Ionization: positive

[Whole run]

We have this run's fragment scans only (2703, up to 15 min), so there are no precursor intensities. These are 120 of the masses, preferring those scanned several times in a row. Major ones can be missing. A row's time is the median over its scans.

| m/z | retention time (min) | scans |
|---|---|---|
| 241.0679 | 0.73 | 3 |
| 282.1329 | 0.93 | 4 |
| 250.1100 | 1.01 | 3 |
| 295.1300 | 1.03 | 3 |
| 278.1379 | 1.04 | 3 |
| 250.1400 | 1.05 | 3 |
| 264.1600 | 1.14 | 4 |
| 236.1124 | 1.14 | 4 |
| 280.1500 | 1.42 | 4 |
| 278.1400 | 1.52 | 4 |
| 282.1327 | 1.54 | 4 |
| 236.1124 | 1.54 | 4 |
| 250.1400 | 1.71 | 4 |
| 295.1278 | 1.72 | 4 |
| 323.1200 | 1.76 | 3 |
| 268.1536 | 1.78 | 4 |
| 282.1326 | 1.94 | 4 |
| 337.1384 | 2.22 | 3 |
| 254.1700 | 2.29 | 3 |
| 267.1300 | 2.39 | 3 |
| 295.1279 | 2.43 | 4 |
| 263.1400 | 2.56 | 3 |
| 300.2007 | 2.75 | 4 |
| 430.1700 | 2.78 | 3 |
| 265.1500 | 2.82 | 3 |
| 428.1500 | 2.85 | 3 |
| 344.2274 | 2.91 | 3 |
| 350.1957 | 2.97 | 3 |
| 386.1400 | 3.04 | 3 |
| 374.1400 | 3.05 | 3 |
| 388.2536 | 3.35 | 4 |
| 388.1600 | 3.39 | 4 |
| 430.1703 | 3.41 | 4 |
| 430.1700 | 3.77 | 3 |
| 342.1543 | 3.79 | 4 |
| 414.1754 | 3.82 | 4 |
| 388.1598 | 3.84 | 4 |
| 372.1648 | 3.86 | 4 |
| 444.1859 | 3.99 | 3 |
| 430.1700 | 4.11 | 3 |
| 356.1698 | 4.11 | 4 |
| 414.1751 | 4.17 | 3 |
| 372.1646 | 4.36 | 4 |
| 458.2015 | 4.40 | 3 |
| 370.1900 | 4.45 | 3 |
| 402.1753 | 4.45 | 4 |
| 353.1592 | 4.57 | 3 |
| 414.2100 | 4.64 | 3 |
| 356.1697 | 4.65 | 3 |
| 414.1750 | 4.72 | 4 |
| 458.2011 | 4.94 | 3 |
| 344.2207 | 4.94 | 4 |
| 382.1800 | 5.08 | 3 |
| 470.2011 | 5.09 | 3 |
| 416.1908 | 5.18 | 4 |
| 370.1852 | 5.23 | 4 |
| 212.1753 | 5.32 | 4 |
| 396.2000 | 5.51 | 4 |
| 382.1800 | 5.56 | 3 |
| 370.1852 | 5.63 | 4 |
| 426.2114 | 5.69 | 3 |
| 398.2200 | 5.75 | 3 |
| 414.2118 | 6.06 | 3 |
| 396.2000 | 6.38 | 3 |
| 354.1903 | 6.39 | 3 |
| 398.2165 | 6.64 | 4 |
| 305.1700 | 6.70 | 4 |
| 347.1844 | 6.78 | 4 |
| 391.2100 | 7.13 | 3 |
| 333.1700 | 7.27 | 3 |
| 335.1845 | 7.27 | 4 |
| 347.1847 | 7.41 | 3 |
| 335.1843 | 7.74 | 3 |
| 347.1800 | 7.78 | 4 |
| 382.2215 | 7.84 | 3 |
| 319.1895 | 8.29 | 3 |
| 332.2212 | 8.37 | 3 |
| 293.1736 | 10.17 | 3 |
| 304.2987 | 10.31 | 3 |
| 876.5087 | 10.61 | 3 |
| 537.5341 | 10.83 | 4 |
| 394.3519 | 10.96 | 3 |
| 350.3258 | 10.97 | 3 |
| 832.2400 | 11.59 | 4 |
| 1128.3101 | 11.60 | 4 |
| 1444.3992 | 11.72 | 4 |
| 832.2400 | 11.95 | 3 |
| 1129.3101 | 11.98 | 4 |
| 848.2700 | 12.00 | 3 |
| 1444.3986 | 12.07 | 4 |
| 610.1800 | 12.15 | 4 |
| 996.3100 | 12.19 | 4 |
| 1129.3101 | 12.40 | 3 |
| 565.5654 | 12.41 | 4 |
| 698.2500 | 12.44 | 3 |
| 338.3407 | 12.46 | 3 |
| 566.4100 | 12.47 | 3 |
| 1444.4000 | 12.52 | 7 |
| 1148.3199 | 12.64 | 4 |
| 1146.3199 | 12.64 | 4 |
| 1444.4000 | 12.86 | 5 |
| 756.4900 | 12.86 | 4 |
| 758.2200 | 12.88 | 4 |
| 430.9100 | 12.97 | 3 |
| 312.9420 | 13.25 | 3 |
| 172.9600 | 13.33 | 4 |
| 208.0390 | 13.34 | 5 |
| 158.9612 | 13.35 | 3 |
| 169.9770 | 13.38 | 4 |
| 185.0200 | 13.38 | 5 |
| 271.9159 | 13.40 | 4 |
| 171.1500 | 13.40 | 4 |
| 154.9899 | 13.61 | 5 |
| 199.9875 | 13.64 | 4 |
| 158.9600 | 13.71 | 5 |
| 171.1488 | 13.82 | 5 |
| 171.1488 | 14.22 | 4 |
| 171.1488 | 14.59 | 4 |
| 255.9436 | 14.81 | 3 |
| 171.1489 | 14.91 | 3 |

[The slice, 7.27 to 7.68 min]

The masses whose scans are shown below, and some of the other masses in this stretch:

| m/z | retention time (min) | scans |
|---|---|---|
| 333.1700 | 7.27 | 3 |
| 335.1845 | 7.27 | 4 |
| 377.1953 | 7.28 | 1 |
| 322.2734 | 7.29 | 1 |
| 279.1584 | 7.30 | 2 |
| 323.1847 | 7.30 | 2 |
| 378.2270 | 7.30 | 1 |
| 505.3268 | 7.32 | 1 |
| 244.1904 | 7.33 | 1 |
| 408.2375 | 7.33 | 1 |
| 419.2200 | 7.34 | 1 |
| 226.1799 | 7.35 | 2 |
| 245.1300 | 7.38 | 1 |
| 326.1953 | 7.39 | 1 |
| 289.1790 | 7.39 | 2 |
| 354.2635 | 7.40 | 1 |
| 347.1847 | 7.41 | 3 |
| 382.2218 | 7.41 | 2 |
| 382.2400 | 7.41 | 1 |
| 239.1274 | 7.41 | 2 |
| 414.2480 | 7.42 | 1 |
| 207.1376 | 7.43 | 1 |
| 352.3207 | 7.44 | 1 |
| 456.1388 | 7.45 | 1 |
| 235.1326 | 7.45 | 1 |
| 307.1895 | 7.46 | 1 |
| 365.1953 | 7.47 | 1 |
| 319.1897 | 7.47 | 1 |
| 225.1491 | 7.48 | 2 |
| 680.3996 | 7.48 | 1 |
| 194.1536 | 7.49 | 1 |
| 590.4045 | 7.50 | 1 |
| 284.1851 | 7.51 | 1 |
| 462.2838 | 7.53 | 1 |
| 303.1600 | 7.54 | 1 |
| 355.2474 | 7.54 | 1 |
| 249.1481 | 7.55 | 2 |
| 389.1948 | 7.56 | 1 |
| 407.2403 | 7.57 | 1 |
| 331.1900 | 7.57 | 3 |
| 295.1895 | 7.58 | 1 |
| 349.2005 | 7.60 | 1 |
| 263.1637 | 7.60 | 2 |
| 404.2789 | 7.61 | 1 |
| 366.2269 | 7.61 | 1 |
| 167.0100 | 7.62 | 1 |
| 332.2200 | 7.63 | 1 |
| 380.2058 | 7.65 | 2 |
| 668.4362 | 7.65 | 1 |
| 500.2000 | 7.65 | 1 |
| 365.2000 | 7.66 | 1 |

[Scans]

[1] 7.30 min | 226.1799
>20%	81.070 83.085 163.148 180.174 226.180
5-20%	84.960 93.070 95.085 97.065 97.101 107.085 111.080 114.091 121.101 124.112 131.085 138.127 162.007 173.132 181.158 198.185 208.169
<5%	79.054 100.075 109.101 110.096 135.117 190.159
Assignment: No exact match. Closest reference: Brassylic acid, O=C(O)CCCCCCCCCCCC(=O)O ([M+H-H2O]+ 227.1642), shifted by -0.9840 (+HN -O). Ion formula C13H24NO2+. The link is tentative.
Peaks: 226.180 = precursor | 208.169 = C13H22NO+ (loss of H2O) | 190.159 = C13H20N+ (loss of 2 H2O) | 181.158 = C12H21O+ (loss of CH3NO) | 180.174 = C12H22N+ (loss of CH2O2) | 173.132 = C13H17+ (loss of 2 H2O + NH3) | 163.148 = C12H19+ (loss of CH5NO2) | 138.127 = C9H16N+ (loss of C4H8O2) | 135.117 = C10H15+ (loss of C3H9NO2) | 131.085 = C10H11+ | 124.112 = C8H14N+ | 114.091 = C6H12NO+ | 111.080 = C7H11O+ | 110.096 = C7H12N+ | 109.101 = C8H13+ | 107.085 = C8H11+ | 100.075 = C5H10NO+ | 97.101 = C7H13+ | 97.065 = C6H9O+ | 95.085 = C7H11+ | 93.070 = C7H9+ | 83.085 = C6H11+ | 81.070 = C6H9+ | 79.054 = C6H7+

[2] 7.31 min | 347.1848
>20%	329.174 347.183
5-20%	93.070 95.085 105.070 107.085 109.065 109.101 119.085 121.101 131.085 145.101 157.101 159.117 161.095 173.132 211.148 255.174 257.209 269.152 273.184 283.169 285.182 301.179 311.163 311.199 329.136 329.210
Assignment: Ion formula C20H27O5+; adduct and structure open.
Peaks: 347.183 = precursor | 329.174 = C20H25O4+ (loss of H2O) | 311.163 = C20H23O3+ (loss of 2 H2O) | 301.179 = C19H25O3+ (loss of CH2O2) | 283.169 = C19H23O2+ (loss of CH2O2 + H2O) | 273.184 = C18H25O2+ (loss of C2H2O3) | 269.152 = C18H21O2+ (loss of C2H6O3) | 255.174 = C18H23O+ (loss of C2H4O4) | 211.148 = C16H19+ | 173.132 = C13H17+ | 161.095 = C11H13O+ | 159.117 = C12H15+ | 157.101 = C12H13+ | 131.085 = C10H11+ | 119.085 = C9H11+ | 109.101 = C8H13+ | 109.065 = C7H9O+ | 107.085 = C8H11+ | 105.070 = C8H9+ | 95.085 = C7H11+ | 93.070 = C7H9+

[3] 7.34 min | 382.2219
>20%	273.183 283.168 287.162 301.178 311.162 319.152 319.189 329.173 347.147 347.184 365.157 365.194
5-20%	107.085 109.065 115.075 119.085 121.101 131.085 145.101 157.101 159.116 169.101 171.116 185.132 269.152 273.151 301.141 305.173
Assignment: Ion C20H32NO6+, likely [M+NH4]+ of C20H28O6; structure open.
Peaks: 365.194 = C20H29O6+ (loss of NH3) | 347.184 = C20H27O5+ (loss of H2O + NH3) | 329.173 = C20H25O4+ (loss of 2 H2O + NH3) | 319.189 = C19H27O4+ (loss of CH5NO2) | 319.152 = C18H23O5+ | 305.173 = C18H25O4+ (loss of C2H7NO2) | 301.178 = C19H25O3+ | 287.162 = C18H23O3+ | 283.168 = C19H23O2+ | 185.132 = C14H17+ | 171.116 = C13H15+ | 169.101 = C13H13+ | 159.116 = C12H15+ | 157.101 = C12H13+ | 131.085 = C10H11+ | 119.085 = C9H11+ | 115.075 = C6H11O2+ | 109.065 = C7H9O+ | 107.085 = C8H11+

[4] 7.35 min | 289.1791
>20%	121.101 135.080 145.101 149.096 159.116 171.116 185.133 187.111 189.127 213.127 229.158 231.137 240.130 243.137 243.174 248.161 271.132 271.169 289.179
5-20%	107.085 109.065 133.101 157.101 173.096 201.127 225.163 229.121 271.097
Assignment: Ion formula C18H25O3+; adduct and structure open.
Peaks: 289.179 = precursor | 271.169 = C18H23O2+ (loss of H2O) | 243.174 = C17H23O+ (loss of CH2O2) | 243.137 = C16H19O2+ (loss of C2H6O) | 231.137 = C15H19O2+ (loss of C3H6O) | 229.158 = C16H21O+ (loss of C2H4O2) | 229.121 = C15H17O2+ (loss of C3H8O) | 225.163 = C17H21+ (loss of CH2O2 + H2O) | 213.127 = C15H17O+ (loss of C3H8O2) | 201.127 = C14H17O+ (loss of C4H8O2) | 189.127 = C13H17O+ | 187.111 = C13H15O+ | 185.133 = C14H17+ | 173.096 = C12H13O+ | 171.116 = C13H15+ | 159.116 = C12H15+ | 157.101 = C12H13+ | 149.096 = C10H13O+ | 135.080 = C9H11O+ | 109.065 = C7H9O+ | 107.085 = C8H11+

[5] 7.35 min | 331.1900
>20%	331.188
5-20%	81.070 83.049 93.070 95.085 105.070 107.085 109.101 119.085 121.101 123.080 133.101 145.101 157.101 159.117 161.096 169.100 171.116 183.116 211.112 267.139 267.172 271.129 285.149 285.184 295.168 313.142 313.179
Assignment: Ion formula C20H27O4+; adduct and structure open.
Peaks: 331.188 = precursor | 313.179 = C20H25O3+ (loss of H2O) | 295.168 = C20H23O2+ (loss of 2 H2O) | 285.184 = C19H25O2+ (loss of CH2O2) | 285.149 = C18H21O3+ (loss of C2H6O) | 211.112 = C15H15O+ | 183.116 = C14H15+ | 171.116 = C13H15+ | 169.100 = C13H13+ | 161.096 = C11H13O+ | 159.117 = C12H15+ | 157.101 = C12H13+ | 123.080 = C8H11O+ | 119.085 = C9H11+ | 109.101 = C8H13+ | 107.085 = C8H11+ | 105.070 = C8H9+ | 95.085 = C7H11+ | 93.070 = C7H9+ | 83.049 = C5H7O+ | 81.070 = C6H9+

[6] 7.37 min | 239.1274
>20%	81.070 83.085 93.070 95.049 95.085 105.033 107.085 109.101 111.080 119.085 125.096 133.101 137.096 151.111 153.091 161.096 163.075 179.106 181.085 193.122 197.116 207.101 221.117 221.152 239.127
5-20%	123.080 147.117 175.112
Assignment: Ion formula C13H19O4+; adduct and structure open.
Peaks: 239.127 = precursor | 221.117 = C13H17O3+ (loss of H2O) | 207.101 = C12H15O3+ (loss of CH4O) | 197.116 = C11H17O3+ (loss of C2H2O) | 193.122 = C12H17O2+ (loss of CH2O2) | 181.085 = C10H13O3+ (loss of C3H6O) | 179.106 = C11H15O2+ (loss of C2H4O2) | 175.112 = C12H15O+ (loss of CH2O2 + H2O) | 163.075 = C10H11O2+ (loss of C3H8O2) | 161.096 = C11H13O+ (loss of C2H6O3) | 153.091 = C9H13O2+ (loss of C4H6O2) | 151.111 = C10H15O+ (loss of C3H4O3) | 147.117 = C11H15+ (loss of C2H4O4) | 137.096 = C9H13O+ | 125.096 = C8H13O+ | 123.080 = C8H11O+ | 119.085 = C9H11+ | 111.080 = C7H11O+ | 109.101 = C8H13+ | 107.085 = C8H11+ | 105.033 = C7H5O+ | 95.085 = C7H11+ | 95.049 = C6H7O+ | 93.070 = C7H9+ | 83.085 = C6H11+ | 81.070 = C6H9+

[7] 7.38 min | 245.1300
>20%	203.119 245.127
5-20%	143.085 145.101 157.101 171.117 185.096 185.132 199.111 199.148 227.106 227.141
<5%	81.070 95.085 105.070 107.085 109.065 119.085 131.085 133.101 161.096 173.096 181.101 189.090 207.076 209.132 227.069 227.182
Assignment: Best ion formula, uncertain: C14H17N2O2+.
Peaks: 245.127 = precursor | 189.090 = C12H13O2+ (loss of C2H4N2) | 185.096 = C13H13O+ (loss of CH4N2O) | 173.096 = C12H13O+ (loss of C2H4N2O) | 171.117 = C13H15+ (loss of CH2N2O2) | 161.096 = C11H13O+ (loss of C3H4N2O) | 157.101 = C12H13+ (loss of C2H4N2O2) | 143.085 = C11H11+ | 131.085 = C10H11+ | 119.085 = C9H11+ | 109.065 = C7H9O+ | 107.085 = C8H11+ | 105.070 = C8H9+ | 95.085 = C7H11+ | 81.070 = C6H9+

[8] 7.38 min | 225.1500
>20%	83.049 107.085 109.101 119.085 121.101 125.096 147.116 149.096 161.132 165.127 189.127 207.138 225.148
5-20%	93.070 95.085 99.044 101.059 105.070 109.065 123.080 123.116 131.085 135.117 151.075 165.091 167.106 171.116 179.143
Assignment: Small ions: 171.116 C13H15+, 167.106 C10H15O2+, 165.127 C11H17O+, 165.091 C10H13O2+, 161.132 C12H17+, 151.075 C9H11O2+, 149.096 C10H13O+, 147.116 C11H15+, 135.117 C10H15+, 125.096 C8H13O+, 123.116 C9H15+, 123.080 C8H11O+, 119.085 C9H11+, 109.101 C8H13+, 109.065 C7H9O+, 107.085 C8H11+, 105.070 C8H9+, 101.059 C5H9O2+, 99.044 C5H7O2+, 95.085 C7H11+, 93.070 C7H9+, 83.049 C5H7O+.

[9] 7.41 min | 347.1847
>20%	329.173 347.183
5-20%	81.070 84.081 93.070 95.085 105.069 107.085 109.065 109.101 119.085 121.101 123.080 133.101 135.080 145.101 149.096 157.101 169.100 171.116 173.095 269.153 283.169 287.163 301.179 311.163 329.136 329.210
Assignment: Elutes with scan 3, and the two masses fit one molecule, C20H28O6, as [M+NH4]+ there and [M+H-H2O]+ here. That would make the ion C20H27O5+.
Peaks: 347.183 = precursor | 329.173 = C20H25O4+ (loss of H2O) | 311.163 = C20H23O3+ (loss of 2 H2O) | 301.179 = C19H25O3+ (loss of CH2O2) | 287.163 = C18H23O3+ (loss of C2H4O2) | 283.169 = C19H23O2+ (loss of CH2O2 + H2O) | 269.153 = C18H21O2+ (loss of C2H6O3) | 173.095 = C12H13O+ | 171.116 = C13H15+ | 169.100 = C13H13+ | 157.101 = C12H13+ | 149.096 = C10H13O+ | 135.080 = C9H11O+ | 123.080 = C8H11O+ | 119.085 = C9H11+ | 109.101 = C8H13+ | 109.065 = C7H9O+ | 107.085 = C8H11+ | 105.069 = C8H9+ | 95.085 = C7H11+ | 93.070 = C7H9+ | 81.070 = C6H9+

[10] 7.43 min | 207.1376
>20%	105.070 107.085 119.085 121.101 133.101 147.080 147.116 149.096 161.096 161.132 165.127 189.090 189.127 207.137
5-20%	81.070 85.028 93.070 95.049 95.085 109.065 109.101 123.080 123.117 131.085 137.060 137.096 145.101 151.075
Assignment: Ion formula C13H19O2+; adduct and structure open.
Peaks: 207.137 = precursor | 189.127 = C13H17O+ (loss of H2O) | 165.127 = C11H17O+ (loss of C2H2O) | 161.132 = C12H17+ (loss of CH2O2) | 161.096 = C11H13O+ (loss of C2H6O) | 151.075 = C9H11O2+ (loss of C4H8) | 149.096 = C10H13O+ (loss of C3H6O) | 147.116 = C11H15+ (loss of C2H4O2) | 147.080 = C10H11O+ (loss of C3H8O) | 137.096 = C9H13O+ (loss of C4H6O) | 137.060 = C8H9O2+ (loss of C5H10) | 131.085 = C10H11+ (loss of C3H8O2) | 123.117 = C9H15+ (loss of C4H4O2) | 123.080 = C8H11O+ (loss of C5H8O) | 119.085 = C9H11+ (loss of C4H8O2) | 109.101 = C8H13+ (loss of C5H6O2) | 109.065 = C7H9O+ (loss of C6H10O) | 107.085 = C8H11+ | 105.070 = C8H9+ | 95.085 = C7H11+ | 95.049 = C6H7O+ | 93.070 = C7H9+ | 85.028 = C4H5O2+ | 81.070 = C6H9+

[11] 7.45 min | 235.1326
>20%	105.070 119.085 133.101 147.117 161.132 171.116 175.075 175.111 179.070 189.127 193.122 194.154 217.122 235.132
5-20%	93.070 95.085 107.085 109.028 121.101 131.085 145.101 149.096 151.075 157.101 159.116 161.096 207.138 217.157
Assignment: Level 3: related to the [M+H]+ ion of Terrecyclic Acid, C=C1C(=O)CC2C3CCC(C(=O)O)C12CC3(C)C, with -CH2 (-14.0157 Da). So [M+H]+ of C14H18O3. The scaffold is a hypothesis.
Peaks: 235.132 = precursor | 217.122 = C14H17O2+ (loss of H2O) | 207.138 = C13H19O2+ (loss of CO) | 193.122 = C12H17O2+ (loss of C2H2O) | 189.127 = C13H17O+ (loss of CH2O2) | 179.070 = C10H11O3+ (loss of C4H8) | 175.111 = C12H15O+ (loss of C2H4O2) | 175.075 = C11H11O2+ (loss of C3H8O) | 171.116 = C13H15+ (loss of CH2O2 + H2O) | 161.132 = C12H17+ (loss of C2H2O3) | 161.096 = C11H13O+ (loss of C3H6O2) | 159.116 = C12H15+ (loss of C2H4O3) | 157.101 = C12H13+ (loss of C2H6O3) | 151.075 = C9H11O2+ (loss of C5H8O) | 147.117 = C11H15+ (loss of C3H4O3) | 131.085 = C10H11+ | 119.085 = C9H11+ | 107.085 = C8H11+ | 105.070 = C8H9+ | 95.085 = C7H11+ | 93.070 = C7H9+

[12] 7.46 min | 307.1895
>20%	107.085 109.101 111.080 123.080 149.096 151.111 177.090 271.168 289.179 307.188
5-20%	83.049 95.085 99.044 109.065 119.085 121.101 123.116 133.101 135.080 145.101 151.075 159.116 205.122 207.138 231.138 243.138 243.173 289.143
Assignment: Ion formula C18H27O4+; adduct and structure open.
Peaks: 307.188 = precursor | 289.179 = C18H25O3+ (loss of H2O) | 271.168 = C18H23O2+ (loss of 2 H2O) | 243.173 = C17H23O+ (loss of CH2O2 + H2O) | 243.138 = C16H19O2+ | 231.138 = C15H19O2+ (loss of C3H8O2) | 207.138 = C13H19O2+ | 205.122 = C13H17O2+ | 177.090 = C11H13O2+ | 159.116 = C12H15+ | 151.111 = C10H15O+ | 151.075 = C9H11O2+ | 149.096 = C10H13O+ | 135.080 = C9H11O+ | 123.116 = C9H15+ | 123.080 = C8H11O+ | 119.085 = C9H11+ | 111.080 = C7H11O+ | 109.101 = C8H13+ | 109.065 = C7H9O+ | 107.085 = C8H11+ | 99.044 = C5H7O2+ | 95.085 = C7H11+ | 83.049 = C5H7O+

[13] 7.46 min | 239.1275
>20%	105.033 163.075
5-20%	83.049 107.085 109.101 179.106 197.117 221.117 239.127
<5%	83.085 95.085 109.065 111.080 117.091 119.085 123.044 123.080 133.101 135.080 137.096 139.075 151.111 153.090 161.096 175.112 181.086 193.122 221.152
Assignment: Ion C13H19O4+, likely [M+H]+ of C13H18O4; structure open. Class: Benzene and substituted derivatives.
Peaks: 239.127 = precursor | 221.117 = C13H17O3+ (loss of H2O) | 197.117 = C11H17O3+ (loss of C2H2O) | 193.122 = C12H17O2+ (loss of CH2O2) | 181.086 = C10H13O3+ (loss of C3H6O) | 179.106 = C11H15O2+ (loss of C2H4O2) | 163.075 = C10H11O2+ (loss of C3H8O2) | 111.080 = C7H11O+ | 109.101 = C8H13+ | 107.085 = C8H11+ | 105.033 = C7H5O+ | 83.049 = C5H7O+

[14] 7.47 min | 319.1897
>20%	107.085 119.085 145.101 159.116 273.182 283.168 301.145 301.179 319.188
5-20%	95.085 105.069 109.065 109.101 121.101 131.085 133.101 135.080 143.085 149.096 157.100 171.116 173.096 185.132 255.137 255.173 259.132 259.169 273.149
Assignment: Ion formula C19H27O4+; adduct and structure open.
Peaks: 319.188 = precursor | 301.179 = C19H25O3+ (loss of H2O) | 283.168 = C19H23O2+ (loss of 2 H2O) | 259.169 = C17H23O2+ (loss of C2H4O2) | 259.132 = C16H19O3+ (loss of C3H8O) | 255.173 = C18H23O+ (loss of CH2O2 + H2O) | 255.137 = C17H19O2+ | 185.132 = C14H17+ | 173.096 = C12H13O+ | 171.116 = C13H15+ | 159.116 = C12H15+ | 157.100 = C12H13+ | 149.096 = C10H13O+ | 143.085 = C11H11+ | 135.080 = C9H11O+ | 131.085 = C10H11+ | 119.085 = C9H11+ | 109.101 = C8H13+ | 109.065 = C7H9O+ | 107.085 = C8H11+ | 105.069 = C8H9+ | 95.085 = C7H11+

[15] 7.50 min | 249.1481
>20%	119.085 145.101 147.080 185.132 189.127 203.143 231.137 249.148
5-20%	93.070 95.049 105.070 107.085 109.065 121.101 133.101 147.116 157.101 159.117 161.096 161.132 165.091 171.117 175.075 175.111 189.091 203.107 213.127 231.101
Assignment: Ion C15H21O3+, likely [M+H]+ of C15H20O3; structure open.
Peaks: 249.148 = precursor | 231.137 = C15H19O2+ (loss of H2O) | 213.127 = C15H17O+ (loss of 2 H2O) | 203.143 = C14H19O+ (loss of CH2O2) | 203.107 = C13H15O2+ (loss of C2H6O) | 189.127 = C13H17O+ (loss of C2H4O2) | 189.091 = C12H13O2+ (loss of C3H8O) | 185.132 = C14H17+ (loss of CH2O2 + H2O) | 175.111 = C12H15O+ (loss of C3H6O2) | 175.075 = C11H11O2+ (loss of C4H10O) | 171.117 = C13H15+ (loss of C2H6O3) | 165.091 = C10H13O2+ (loss of C5H8O) | 161.132 = C12H17+ (loss of C3H4O3) | 161.096 = C11H13O+ (loss of C4H8O2) | 159.117 = C12H15+ (loss of C3H6O3) | 157.101 = C12H13+ (loss of C3H8O3) | 147.116 = C11H15+ | 147.080 = C10H11O+ | 119.085 = C9H11+ | 109.065 = C7H9O+ | 107.085 = C8H11+ | 105.070 = C8H9+ | 95.049 = C6H7O+ | 93.070 = C7H9+

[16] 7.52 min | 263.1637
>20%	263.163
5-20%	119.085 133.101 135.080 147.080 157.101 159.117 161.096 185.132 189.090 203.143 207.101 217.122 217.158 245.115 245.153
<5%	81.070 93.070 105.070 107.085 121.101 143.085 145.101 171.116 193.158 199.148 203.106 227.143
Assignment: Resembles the [M+H]+ spectrum of Damsin (C=C1C(=O)OC2C1CCC(C)C1CCC(=O)C12C, m/z 249.1485); the precursor differs by +CH2. So [M+H]+ of C16H22O3. Treat the relationship as a lead only.
Peaks: 263.163 = precursor | 245.153 = C16H21O2+ (loss of H2O) | 227.143 = C16H19O+ (loss of 2 H2O) | 217.158 = C15H21O+ (loss of CH2O2) | 203.143 = C14H19O+ (loss of C2H4O2) | 203.106 = C13H15O2+ (loss of C3H8O) | 199.148 = C15H19+ (loss of CH2O2 + H2O) | 189.090 = C12H13O2+ (loss of C4H10O) | 185.132 = C14H17+ (loss of C2H6O3) | 171.116 = C13H15+ (loss of C3H8O3) | 161.096 = C11H13O+ | 159.117 = C12H15+ | 157.101 = C12H13+ | 147.080 = C10H11O+ | 143.085 = C11H11+ | 135.080 = C9H11O+ | 119.085 = C9H11+ | 107.085 = C8H11+ | 105.070 = C8H9+ | 93.070 = C7H9+ | 81.070 = C6H9+

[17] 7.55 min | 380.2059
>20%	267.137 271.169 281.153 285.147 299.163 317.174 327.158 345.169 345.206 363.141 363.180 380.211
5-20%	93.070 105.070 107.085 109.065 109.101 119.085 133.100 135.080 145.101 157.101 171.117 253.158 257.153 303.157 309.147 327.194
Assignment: Ion C20H30NO6+, likely [M+NH4]+ of C20H26O6; structure open.
Peaks: 363.180 = C20H27O6+ (loss of NH3) | 345.169 = C20H25O5+ (loss of H2O + NH3) | 327.158 = C20H23O4+ (loss of 2 H2O + NH3) | 317.174 = C19H25O4+ (loss of CH5NO2) | 309.147 = C20H21O3+ | 303.157 = C18H23O4+ (loss of C2H7NO2) | 299.163 = C19H23O3+ | 285.147 = C18H21O3+ | 281.153 = C19H21O2+ | 271.169 = C18H23O2+ | 267.137 = C18H19O2+ | 257.153 = C17H21O2+ | 253.158 = C18H21O+ | 171.117 = C13H15+ | 157.101 = C12H13+ | 135.080 = C9H11O+ | 119.085 = C9H11+ | 109.101 = C8H13+ | 109.065 = C7H9O+ | 107.085 = C8H11+ | 105.070 = C8H9+ | 93.070 = C7H9+

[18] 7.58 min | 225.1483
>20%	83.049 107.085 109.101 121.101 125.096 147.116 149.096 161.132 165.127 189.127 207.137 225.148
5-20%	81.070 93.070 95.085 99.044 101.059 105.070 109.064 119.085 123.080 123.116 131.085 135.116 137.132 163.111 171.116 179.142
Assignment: Ion C13H21O3+, likely [M+H]+ of C13H20O3; structure open.
Peaks: 225.148 = precursor | 207.137 = C13H19O2+ (loss of H2O) | 189.127 = C13H17O+ (loss of 2 H2O) | 179.142 = C12H19O+ (loss of CH2O2) | 171.116 = C13H15+ (loss of 3 H2O) | 165.127 = C11H17O+ (loss of C2H4O2) | 163.111 = C11H15O+ (loss of C2H6O2) | 161.132 = C12H17+ (loss of CH2O2 + H2O) | 149.096 = C10H13O+ (loss of C3H8O2) | 147.116 = C11H15+ (loss of C2H6O3) | 137.132 = C10H17+ (loss of C3H4O3) | 135.116 = C10H15+ (loss of C3H6O3) | 131.085 = C10H11+ | 125.096 = C8H13O+ | 123.116 = C9H15+ | 123.080 = C8H11O+ | 119.085 = C9H11+ | 109.101 = C8H13+ | 109.064 = C7H9O+ | 107.085 = C8H11+ | 105.070 = C8H9+ | 101.059 = C5H9O2+ | 99.044 = C5H7O2+ | 95.085 = C7H11+ | 93.070 = C7H9+ | 83.049 = C5H7O+ | 81.070 = C6H9+

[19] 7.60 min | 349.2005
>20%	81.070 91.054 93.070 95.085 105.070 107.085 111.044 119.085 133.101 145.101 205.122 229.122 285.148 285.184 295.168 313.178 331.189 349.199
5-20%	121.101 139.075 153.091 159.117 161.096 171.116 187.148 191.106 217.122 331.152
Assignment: Ion formula C20H29O5+; adduct and structure open. Class: Prenol lipids.
Peaks: 349.199 = precursor | 331.189 = C20H27O4+ (loss of H2O) | 313.178 = C20H25O3+ (loss of 2 H2O) | 295.168 = C20H23O2+ (loss of 3 H2O) | 285.184 = C19H25O2+ (loss of CH2O2 + H2O) | 285.148 = C18H21O3+ | 229.122 = C15H17O2+ | 217.122 = C14H17O2+ | 205.122 = C13H17O2+ | 191.106 = C12H15O2+ | 187.148 = C14H19+ | 171.116 = C13H15+ | 161.096 = C11H13O+ | 159.117 = C12H15+ | 153.091 = C9H13O2+ | 139.075 = C8H11O2+ | 119.085 = C9H11+ | 111.044 = C6H7O2+ | 107.085 = C8H11+ | 105.070 = C8H9+ | 95.085 = C7H11+ | 93.070 = C7H9+ | 91.054 = C7H7+ | 81.070 = C6H9+

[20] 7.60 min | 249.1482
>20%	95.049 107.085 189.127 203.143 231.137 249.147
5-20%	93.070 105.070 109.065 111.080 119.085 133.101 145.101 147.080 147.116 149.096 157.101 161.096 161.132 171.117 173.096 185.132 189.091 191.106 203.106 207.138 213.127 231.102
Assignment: Ion formula C15H21O3+; adduct and structure open. Class: Prenol lipids.
Peaks: 249.147 = precursor | 231.137 = C15H19O2+ (loss of H2O) | 213.127 = C15H17O+ (loss of 2 H2O) | 207.138 = C13H19O2+ (loss of C2H2O) | 203.143 = C14H19O+ (loss of CH2O2) | 203.106 = C13H15O2+ (loss of C2H6O) | 191.106 = C12H15O2+ (loss of C3H6O) | 189.127 = C13H17O+ (loss of C2H4O2) | 189.091 = C12H13O2+ (loss of C3H8O) | 185.132 = C14H17+ (loss of CH2O2 + H2O) | 173.096 = C12H13O+ (loss of C3H8O2) | 171.117 = C13H15+ (loss of C2H6O3) | 161.132 = C12H17+ (loss of C3H4O3) | 161.096 = C11H13O+ (loss of C4H8O2) | 157.101 = C12H13+ (loss of C3H8O3) | 149.096 = C10H13O+ | 147.116 = C11H15+ | 147.080 = C10H11O+ | 119.085 = C9H11+ | 111.080 = C7H11O+ | 109.065 = C7H9O+ | 107.085 = C8H11+ | 105.070 = C8H9+ | 95.049 = C6H7O+ | 93.070 = C7H9+

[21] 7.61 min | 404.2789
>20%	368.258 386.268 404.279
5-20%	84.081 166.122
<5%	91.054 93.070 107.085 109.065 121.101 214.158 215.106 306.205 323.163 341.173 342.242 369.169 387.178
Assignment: Ion C24H38NO4+, likely [M+H]+ of C24H37NO4; structure open.
Peaks: 404.279 = precursor | 386.268 = C24H36NO3+ (loss of H2O) | 368.258 = C24H34NO2+ (loss of 2 H2O) | 214.158 = C15H20N+ | 166.122 = C10H16NO+ | 93.070 = C7H9+ | 84.081 = C5H10N+

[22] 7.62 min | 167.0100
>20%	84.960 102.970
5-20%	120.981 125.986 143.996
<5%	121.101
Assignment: Reads as calcium adduct ion (CaC3H8N2O2Na+).

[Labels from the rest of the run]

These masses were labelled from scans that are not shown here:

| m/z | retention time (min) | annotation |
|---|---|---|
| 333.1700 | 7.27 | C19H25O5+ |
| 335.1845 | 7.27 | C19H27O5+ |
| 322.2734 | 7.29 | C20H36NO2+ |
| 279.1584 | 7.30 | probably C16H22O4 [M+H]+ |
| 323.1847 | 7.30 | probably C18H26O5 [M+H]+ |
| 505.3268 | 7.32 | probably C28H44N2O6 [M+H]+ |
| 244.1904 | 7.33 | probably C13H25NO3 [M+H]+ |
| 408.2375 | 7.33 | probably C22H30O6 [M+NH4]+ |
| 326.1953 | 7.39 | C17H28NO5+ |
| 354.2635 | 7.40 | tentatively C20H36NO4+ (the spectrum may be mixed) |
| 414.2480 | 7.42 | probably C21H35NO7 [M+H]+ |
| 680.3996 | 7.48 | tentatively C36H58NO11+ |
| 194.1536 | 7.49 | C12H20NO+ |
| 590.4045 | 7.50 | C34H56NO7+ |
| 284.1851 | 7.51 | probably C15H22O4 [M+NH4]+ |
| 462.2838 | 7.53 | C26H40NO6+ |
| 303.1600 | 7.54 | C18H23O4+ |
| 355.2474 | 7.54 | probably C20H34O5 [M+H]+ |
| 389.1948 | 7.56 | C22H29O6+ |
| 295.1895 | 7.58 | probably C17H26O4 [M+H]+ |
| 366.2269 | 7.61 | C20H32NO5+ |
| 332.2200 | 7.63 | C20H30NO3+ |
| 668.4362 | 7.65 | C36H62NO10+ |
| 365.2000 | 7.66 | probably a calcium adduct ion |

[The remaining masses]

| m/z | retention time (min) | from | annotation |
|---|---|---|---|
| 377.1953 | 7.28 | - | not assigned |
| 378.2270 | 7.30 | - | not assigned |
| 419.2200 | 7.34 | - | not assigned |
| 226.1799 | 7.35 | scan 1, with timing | probably [M+H-H2O]+ of the molecule that gives 244.1904 (C13H25NO3) |
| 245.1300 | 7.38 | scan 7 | tentatively C14H17N2O2+ |
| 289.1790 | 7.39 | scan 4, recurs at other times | C18H25O3+ (perhaps background, or a peak's tail) |
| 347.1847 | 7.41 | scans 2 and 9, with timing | probably [M+H-H2O]+ of the molecule that gives 382.2218 (C20H28O6) |
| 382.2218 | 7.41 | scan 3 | probably C20H28O6 [M+NH4]+ |
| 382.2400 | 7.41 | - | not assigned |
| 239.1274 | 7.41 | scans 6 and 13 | probably C13H18O4 [M+H]+ |
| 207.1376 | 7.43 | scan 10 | C13H19O2+ |
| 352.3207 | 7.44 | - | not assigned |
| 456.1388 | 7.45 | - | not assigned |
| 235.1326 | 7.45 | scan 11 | probably C14H18O3 [M+H]+ |
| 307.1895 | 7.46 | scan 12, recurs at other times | C18H27O4+ (perhaps background, or a peak's tail) |
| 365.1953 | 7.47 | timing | probably [M+H]+ of the molecule that gives 382.2218 (C20H28O6) |
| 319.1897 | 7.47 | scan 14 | C19H27O4+ |
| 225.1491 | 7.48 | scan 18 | probably C13H20O3 [M+H]+ |
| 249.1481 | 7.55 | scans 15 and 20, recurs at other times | probably C15H20O3 [M+H]+ (perhaps background, or a peak's tail) |
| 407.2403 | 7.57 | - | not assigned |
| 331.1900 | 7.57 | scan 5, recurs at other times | C20H27O4+ (perhaps background, or a peak's tail) |
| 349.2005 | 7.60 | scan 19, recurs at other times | C20H29O5+ (perhaps background, or a peak's tail) |
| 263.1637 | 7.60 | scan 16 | probably C16H22O3 [M+H]+ |
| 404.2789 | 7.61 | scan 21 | probably C24H37NO4 [M+H]+ |
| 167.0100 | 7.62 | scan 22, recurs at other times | probably a calcium adduct ion (perhaps background, or a peak's tail) |
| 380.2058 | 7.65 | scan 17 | probably C20H26O6 [M+NH4]+ |
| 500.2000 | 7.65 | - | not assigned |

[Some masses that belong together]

- At 7.33 min, 2 masses probably come from one molecule, C13H25NO3: 244.1904 [M+H]+ and 226.1799 [M+H-H2O]+.
- At 7.41 min, 3 masses probably come from one molecule, C20H28O6: 382.2218 [M+NH4]+, 365.1953 [M+H]+ and 347.1847 [M+H-H2O]+.